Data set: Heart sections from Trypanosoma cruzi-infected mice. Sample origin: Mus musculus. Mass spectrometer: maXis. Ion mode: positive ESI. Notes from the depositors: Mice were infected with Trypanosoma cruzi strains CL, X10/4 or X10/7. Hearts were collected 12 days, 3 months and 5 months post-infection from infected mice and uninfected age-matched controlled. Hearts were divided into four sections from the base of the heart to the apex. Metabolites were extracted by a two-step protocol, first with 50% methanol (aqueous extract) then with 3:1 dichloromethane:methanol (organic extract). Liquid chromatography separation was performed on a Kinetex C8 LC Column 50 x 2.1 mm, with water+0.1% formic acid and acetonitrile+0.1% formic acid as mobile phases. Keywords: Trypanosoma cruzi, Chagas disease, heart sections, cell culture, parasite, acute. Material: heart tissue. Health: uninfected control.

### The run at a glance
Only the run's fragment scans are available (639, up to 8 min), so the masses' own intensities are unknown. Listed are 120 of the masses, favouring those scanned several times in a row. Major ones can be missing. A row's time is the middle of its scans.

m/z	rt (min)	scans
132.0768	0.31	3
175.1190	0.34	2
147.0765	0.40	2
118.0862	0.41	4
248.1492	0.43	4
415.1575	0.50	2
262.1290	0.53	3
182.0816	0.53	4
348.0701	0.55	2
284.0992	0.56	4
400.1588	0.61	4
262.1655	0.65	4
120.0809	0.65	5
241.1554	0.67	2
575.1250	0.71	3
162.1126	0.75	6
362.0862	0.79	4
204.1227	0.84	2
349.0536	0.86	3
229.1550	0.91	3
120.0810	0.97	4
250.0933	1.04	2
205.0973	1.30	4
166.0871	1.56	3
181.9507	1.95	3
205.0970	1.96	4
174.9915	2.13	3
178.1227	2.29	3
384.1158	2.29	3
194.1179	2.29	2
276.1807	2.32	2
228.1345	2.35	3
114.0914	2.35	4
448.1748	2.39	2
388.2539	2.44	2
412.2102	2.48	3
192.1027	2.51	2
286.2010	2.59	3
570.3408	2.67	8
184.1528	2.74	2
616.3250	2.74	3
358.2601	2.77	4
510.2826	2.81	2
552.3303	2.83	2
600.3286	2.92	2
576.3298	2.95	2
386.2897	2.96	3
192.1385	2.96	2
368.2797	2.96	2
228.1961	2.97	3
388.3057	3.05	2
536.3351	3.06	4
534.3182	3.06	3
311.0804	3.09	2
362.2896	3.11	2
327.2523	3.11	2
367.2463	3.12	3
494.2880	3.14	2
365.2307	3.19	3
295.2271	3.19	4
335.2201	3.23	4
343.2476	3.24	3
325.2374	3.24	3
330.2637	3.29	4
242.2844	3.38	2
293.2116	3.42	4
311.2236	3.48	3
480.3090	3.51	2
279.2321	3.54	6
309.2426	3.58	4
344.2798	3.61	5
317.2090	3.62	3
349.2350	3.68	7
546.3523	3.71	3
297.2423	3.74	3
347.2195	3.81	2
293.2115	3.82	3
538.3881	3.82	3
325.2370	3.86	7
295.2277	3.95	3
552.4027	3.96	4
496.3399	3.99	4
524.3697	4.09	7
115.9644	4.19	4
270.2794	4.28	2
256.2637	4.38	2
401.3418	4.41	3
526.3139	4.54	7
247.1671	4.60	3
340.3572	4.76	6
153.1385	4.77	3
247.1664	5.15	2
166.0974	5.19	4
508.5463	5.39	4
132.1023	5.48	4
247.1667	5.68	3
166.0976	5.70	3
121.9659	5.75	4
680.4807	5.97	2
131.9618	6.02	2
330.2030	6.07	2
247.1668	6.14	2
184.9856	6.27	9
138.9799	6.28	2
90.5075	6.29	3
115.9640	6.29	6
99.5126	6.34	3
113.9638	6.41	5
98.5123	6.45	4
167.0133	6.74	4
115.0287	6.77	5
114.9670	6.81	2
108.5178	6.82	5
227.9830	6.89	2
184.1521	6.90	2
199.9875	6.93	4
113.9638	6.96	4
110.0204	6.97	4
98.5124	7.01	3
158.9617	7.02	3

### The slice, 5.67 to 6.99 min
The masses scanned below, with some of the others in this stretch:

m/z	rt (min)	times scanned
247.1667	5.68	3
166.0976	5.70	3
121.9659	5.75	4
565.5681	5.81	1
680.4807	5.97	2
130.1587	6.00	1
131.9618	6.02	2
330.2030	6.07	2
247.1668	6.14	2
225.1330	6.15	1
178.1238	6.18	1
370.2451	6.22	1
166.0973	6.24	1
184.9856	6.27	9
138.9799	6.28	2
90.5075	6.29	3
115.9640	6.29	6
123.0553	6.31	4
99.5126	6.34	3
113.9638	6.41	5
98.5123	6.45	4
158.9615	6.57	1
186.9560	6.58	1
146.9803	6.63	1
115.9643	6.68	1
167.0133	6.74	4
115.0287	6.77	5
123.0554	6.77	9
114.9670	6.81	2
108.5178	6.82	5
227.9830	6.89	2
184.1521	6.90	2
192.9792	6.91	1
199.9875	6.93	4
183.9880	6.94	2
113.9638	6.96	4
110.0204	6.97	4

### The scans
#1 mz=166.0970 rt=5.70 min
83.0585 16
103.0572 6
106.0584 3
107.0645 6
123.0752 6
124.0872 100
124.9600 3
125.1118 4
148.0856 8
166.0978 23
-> Ion C8H12N3O+, likely [M+H]+ of C8H11N3O; structure open. This scan alone may not settle the call. Confidence 0.84.
Annotated peaks:
  166.0978 C8H12N3O+ (precursor)
  148.0856 C8H10N3+ (loss of H2O)
  124.0872 C6H10N3+ (loss of C2H2O)
Possible structures for C8H11N3O [M+H]+ (probability):
  N-(2,5-dimethylpyrimidin-4-yl)acetamide, CC(=O)Nc1nc(C)ncc1C (in silico) 0.08
  CC(=O)Nc1cnc(C)nc1C (in silico) 0.04
  CC(=O)Nc1nc(C)cnc1C (in silico) 0.03
  none of these 0.85

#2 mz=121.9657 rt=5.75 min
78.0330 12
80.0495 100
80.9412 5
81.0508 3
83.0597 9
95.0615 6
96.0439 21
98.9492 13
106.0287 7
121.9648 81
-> Reads as inorganic or metal-containing ion. This scan alone may not settle the call. Confidence 0.78.

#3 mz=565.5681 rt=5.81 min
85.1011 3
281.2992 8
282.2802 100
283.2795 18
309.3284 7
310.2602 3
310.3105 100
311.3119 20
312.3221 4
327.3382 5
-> Likely N-[2-(hexadecanoylamino)ethyl]octadecanamide, CCCCCCCCCCCCCCCCCC(=O)NCCNC(=O)CCCCCCCCCCCCCCC or a close isomer (C36H72N2O2, [M+H]+). Confidence 0.71.
Annotated peaks:
  327.3382 C20H43N2O+
  310.3105 C20H40NO+
  309.3284 C20H41N2+
  282.2802 C18H36NO+

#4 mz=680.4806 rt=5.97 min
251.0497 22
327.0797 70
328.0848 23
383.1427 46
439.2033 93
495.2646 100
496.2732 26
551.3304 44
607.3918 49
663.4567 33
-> [M+NH4]+ of C42H63O4P; best candidate, uncertain: Tris(2,4-di-tert-butylphenyl)phosphate, CC(C)(C)c1ccc(OP(=O)(Oc2ccc(C(C)(C)C)cc2C(C)(C)C)Oc2ccc(C(C)(C)C)cc2C(C)(C)C)c(C(C)(C)C)c1. Confidence 0.63. Likely class: Organic phosphoric acids and derivatives.
Annotated peaks:
  663.4567 C42H64O4P+ (loss of NH3)
  607.3918 C38H56O4P+ (loss of C4H11N)
  551.3304 C34H48O4P+
  495.2646 C30H40O4P+
  439.2033 C26H32O4P+
  383.1427 C22H24O4P+
Possible structures for C42H63O4P [M+NH4]+ (probability):
  Tris(2,4-di-tert-butylphenyl)phosphate, CC(C)(C)c1ccc(OP(=O)(Oc2ccc(C(C)(C)C)cc2C(C)(C)C)Oc2ccc(C(C)(C)C)cc2C(C)(C)C)c(C(C)(C)C)c1 0.63
  none of these 0.37

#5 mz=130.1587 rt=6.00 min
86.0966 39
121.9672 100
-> The ion is C8H20N+. Much of the strong signal is not assigned to this ion.

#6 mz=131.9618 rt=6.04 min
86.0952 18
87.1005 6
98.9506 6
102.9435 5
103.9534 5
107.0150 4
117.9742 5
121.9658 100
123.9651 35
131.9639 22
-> Reads as inorganic or metal-containing ion. This scan alone may not settle the call. Confidence 0.63.

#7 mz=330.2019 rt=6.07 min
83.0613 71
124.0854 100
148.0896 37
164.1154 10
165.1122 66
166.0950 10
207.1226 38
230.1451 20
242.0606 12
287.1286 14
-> By mass alone: 83.0613 C4H7N2+. Tentative formulas, best first: C15H28N3O5+ 0.09. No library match.

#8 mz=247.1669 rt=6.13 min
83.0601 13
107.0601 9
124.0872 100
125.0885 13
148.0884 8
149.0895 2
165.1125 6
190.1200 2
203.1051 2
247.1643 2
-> The ion is C12H19N6+. This scan alone may not settle the call. Confidence 0.92.
Annotated peaks:
  247.1643 C12H19N6+ (precursor)
  165.1125 C8H13N4+ (loss of C4H6N2)
  148.0884 C8H10N3+ (loss of C4H9N3)
  124.0872 C6H10N3+
  107.0601 C6H7N2+
  83.0601 C4H7N2+

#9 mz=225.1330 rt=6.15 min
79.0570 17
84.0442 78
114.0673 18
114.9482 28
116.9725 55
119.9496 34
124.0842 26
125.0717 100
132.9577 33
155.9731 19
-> Formula: undetermined. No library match.

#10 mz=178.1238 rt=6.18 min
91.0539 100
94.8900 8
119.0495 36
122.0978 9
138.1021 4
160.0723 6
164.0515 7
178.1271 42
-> The ion is C11H16NO+. This scan alone may not settle the call. Confidence 0.95.
Annotated peaks:
  122.0978 C8H12N+ (loss of C3H4O)
  119.0495 C8H7O+ (loss of C3H9N)
  91.0539 C7H7+ (loss of C4H9NO)
Possible structures for C11H16NO [M]+ (probability):
  (2-formylphenyl)methyl-trimethylazanium, C[N+](C)(C)Cc1ccccc1C=O 0.31
  (4-formylphenyl)methyl-trimethylazanium, C[N+](C)(C)Cc1ccc(C=O)cc1 0.20
  trimethyl-(2-oxo-1-phenylethyl)azanium, C[N+](C)(C)C(C=O)c1ccccc1 0.04
  trimethyl(phenacyl)azanium, C[N+](C)(C)CC(=O)c1ccccc1 0.04
  none of these 0.41

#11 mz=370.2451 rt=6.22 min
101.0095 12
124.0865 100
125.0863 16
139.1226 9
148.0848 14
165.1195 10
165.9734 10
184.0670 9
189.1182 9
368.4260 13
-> Ion formula probably C22H32N3O2+. This scan alone may not settle the call. Confidence 0.71.
Annotated peaks:
  139.1226 C8H15N2+
  124.0865 C6H10N3+

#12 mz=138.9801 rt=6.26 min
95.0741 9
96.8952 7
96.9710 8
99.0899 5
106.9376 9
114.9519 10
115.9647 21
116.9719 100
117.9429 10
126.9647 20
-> Reads as inorganic or metal-containing ion. Confidence 0.80.

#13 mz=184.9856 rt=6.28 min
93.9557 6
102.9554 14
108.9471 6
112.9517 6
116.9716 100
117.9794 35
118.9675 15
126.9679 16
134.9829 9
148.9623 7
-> Reads as inorganic or metal-containing ion. Confidence 0.80.

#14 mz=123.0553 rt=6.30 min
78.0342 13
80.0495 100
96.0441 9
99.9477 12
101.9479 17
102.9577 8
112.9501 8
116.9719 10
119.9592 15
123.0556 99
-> [M+H]+ of C6H6N2O; best candidate, uncertain: Nicotinamide, NC(=O)c1cccnc1. Confidence 0.56. Likely class: Pyridines and derivatives.
Annotated peaks:
  123.0556 C6H7N2O+ (precursor)
  96.0441 C5H6NO+ (loss of HCN)
  80.0495 C5H6N+ (loss of HNCO)
  78.0342 C5H4N+ (loss of CH3NO)
Possible structures for C6H6N2O [M+H]+ (probability):
  Nicotinamide, NC(=O)c1cccnc1 0.56
  Isonicotinamide, NC(=O)c1ccncc1 0.15
  4H-pyrrolo[1,2-e][1,2,5]oxadiazine, C1=NOc2cccn2C1 0.07
  none of these 0.22

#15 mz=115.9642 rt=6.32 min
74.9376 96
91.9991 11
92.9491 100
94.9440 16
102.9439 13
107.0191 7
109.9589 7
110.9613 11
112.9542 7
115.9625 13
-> Reads as inorganic or metal-containing ion. Confidence 0.80.

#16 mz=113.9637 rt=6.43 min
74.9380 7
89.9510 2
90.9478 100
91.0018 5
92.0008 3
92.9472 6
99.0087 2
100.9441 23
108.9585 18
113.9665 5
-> Probably not a sample metabolite as such: iron adduct ion, FeC2H4NO+. Confidence 0.96.

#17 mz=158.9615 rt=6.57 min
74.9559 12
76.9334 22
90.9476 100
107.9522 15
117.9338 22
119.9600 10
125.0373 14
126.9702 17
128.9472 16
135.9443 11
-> Reads as salt cluster ion. This scan alone may not settle the call. Confidence 0.53.

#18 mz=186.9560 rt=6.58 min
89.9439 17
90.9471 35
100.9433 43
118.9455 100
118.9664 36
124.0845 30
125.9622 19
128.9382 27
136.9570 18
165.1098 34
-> Reads as inorganic or metal-containing ion. This scan alone may not settle the call. Confidence 0.78.

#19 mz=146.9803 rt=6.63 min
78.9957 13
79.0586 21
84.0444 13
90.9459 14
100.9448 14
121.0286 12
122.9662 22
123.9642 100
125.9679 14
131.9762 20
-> Reads as inorganic or metal-containing ion. This scan alone may not settle the call. Confidence 0.61.

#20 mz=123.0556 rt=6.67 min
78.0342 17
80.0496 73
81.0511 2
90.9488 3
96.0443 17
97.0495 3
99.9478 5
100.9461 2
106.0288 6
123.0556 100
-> Likely Nicotinamide, NC(=O)c1cccnc1 (C6H6N2O, [M+H]+). Confidence 0.89. Likely class: Pyridines and derivatives.
Annotated peaks:
  123.0556 C6H7N2O+ (precursor)
  106.0288 C6H4NO+ (loss of NH3)
  96.0443 C5H6NO+ (loss of HCN)
  80.0496 C5H6N+ (loss of HNCO)
  78.0342 C5H4N+ (loss of CH3NO)
Possible structures for C6H6N2O [M+H]+ (probability):
  Nicotinamide, NC(=O)c1cccnc1 0.89
  none of these 0.11

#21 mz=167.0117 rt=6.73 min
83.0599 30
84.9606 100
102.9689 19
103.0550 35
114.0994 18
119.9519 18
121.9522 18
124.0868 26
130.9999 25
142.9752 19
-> Probably not a sample metabolite as such: calcium adduct ion, CaC5H7N2O2+. This scan alone may not settle the call. Confidence 0.87.

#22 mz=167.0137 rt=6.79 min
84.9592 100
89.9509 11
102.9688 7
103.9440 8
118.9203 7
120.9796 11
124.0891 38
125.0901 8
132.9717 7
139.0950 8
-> Probably not a sample metabolite as such: calcium adduct ion, CaC5H7N2O2+. Confidence 0.89.

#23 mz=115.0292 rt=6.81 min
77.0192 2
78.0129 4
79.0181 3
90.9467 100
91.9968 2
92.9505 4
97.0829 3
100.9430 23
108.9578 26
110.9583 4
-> Reads as inorganic or metal-containing ion. Confidence 0.80.

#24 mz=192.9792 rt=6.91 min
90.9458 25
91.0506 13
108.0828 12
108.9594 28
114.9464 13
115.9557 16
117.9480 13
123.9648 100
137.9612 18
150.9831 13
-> Reads as inorganic or metal-containing ion. This scan alone may not settle the call. Confidence 0.78.

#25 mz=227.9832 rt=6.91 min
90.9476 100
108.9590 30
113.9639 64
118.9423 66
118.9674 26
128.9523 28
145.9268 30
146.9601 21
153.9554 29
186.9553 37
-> Reads as inorganic or metal-containing ion. This scan alone may not settle the call. Confidence 0.78.

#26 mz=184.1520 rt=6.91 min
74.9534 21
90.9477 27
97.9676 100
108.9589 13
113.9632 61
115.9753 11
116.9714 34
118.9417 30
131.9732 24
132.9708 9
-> Reads as inorganic or metal-containing ion. This scan alone may not settle the call. Confidence 0.78.

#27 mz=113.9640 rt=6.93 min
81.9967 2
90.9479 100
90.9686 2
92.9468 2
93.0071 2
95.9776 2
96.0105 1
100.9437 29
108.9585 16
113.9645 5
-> Probably not a sample metabolite as such: iron adduct ion, FeC2H4NO+. Confidence 0.96.

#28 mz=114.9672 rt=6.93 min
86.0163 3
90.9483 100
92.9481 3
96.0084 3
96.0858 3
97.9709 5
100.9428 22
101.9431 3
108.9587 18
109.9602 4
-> Reads as inorganic or metal-containing ion. Confidence 0.80.

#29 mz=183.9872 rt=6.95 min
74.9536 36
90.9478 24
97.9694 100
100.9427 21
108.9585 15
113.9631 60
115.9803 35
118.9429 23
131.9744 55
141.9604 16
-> Reads as inorganic or metal-containing ion. Confidence 0.80.

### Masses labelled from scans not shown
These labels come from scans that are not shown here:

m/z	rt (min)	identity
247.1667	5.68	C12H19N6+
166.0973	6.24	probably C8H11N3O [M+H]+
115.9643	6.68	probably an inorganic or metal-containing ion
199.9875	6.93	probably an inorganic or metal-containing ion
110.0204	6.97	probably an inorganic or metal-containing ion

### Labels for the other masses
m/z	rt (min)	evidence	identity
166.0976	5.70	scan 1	probably C8H11N3O [M+H]+
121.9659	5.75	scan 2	probably an inorganic or metal-containing ion
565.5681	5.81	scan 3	likely N-[2-(hexadecanoylamino)ethyl]octadecanamide or an isomer, C36H72N2O2 [M+H]+, usually a lab contaminant
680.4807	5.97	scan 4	tentatively Tris(2,4-di-tert-butylphenyl)phosphate, C42H63O4P [M+NH4]+, usually a lab contaminant
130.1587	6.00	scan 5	probably C8H20N+ (the spectrum may be mixed)
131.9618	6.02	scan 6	probably an inorganic or metal-containing ion
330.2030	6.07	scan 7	no label
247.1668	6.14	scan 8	probably C12H19N6+
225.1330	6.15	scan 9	no label
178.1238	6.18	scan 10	probably C11H16NO+
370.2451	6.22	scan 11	tentatively C22H32N3O2+
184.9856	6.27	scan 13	probably an inorganic or metal-containing ion
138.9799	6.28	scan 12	probably an inorganic or metal-containing ion
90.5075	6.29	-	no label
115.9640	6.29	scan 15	probably an inorganic or metal-containing ion
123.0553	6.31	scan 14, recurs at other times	tentatively Nicotinamide, C6H6N2O [M+H]+ (perhaps background, or a peak's tail)
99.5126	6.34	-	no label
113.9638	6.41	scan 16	probably an iron adduct ion
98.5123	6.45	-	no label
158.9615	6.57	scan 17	probably a salt cluster ion
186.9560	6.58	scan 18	probably an inorganic or metal-containing ion
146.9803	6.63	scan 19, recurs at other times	probably an inorganic or metal-containing ion (perhaps background, or a peak's tail)
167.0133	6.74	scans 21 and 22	probably a calcium adduct ion
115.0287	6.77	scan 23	probably an inorganic or metal-containing ion
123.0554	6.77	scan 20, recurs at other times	likely Nicotinamide, C6H6N2O [M+H]+ (perhaps background, or a peak's tail)
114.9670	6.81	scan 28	probably an inorganic or metal-containing ion
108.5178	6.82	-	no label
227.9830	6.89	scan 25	probably an inorganic or metal-containing ion
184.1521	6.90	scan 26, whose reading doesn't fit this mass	no label
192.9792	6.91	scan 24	probably an inorganic or metal-containing ion
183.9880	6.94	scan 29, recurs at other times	probably an inorganic or metal-containing ion (perhaps background, or a peak's tail)
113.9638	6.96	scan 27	probably an iron adduct ion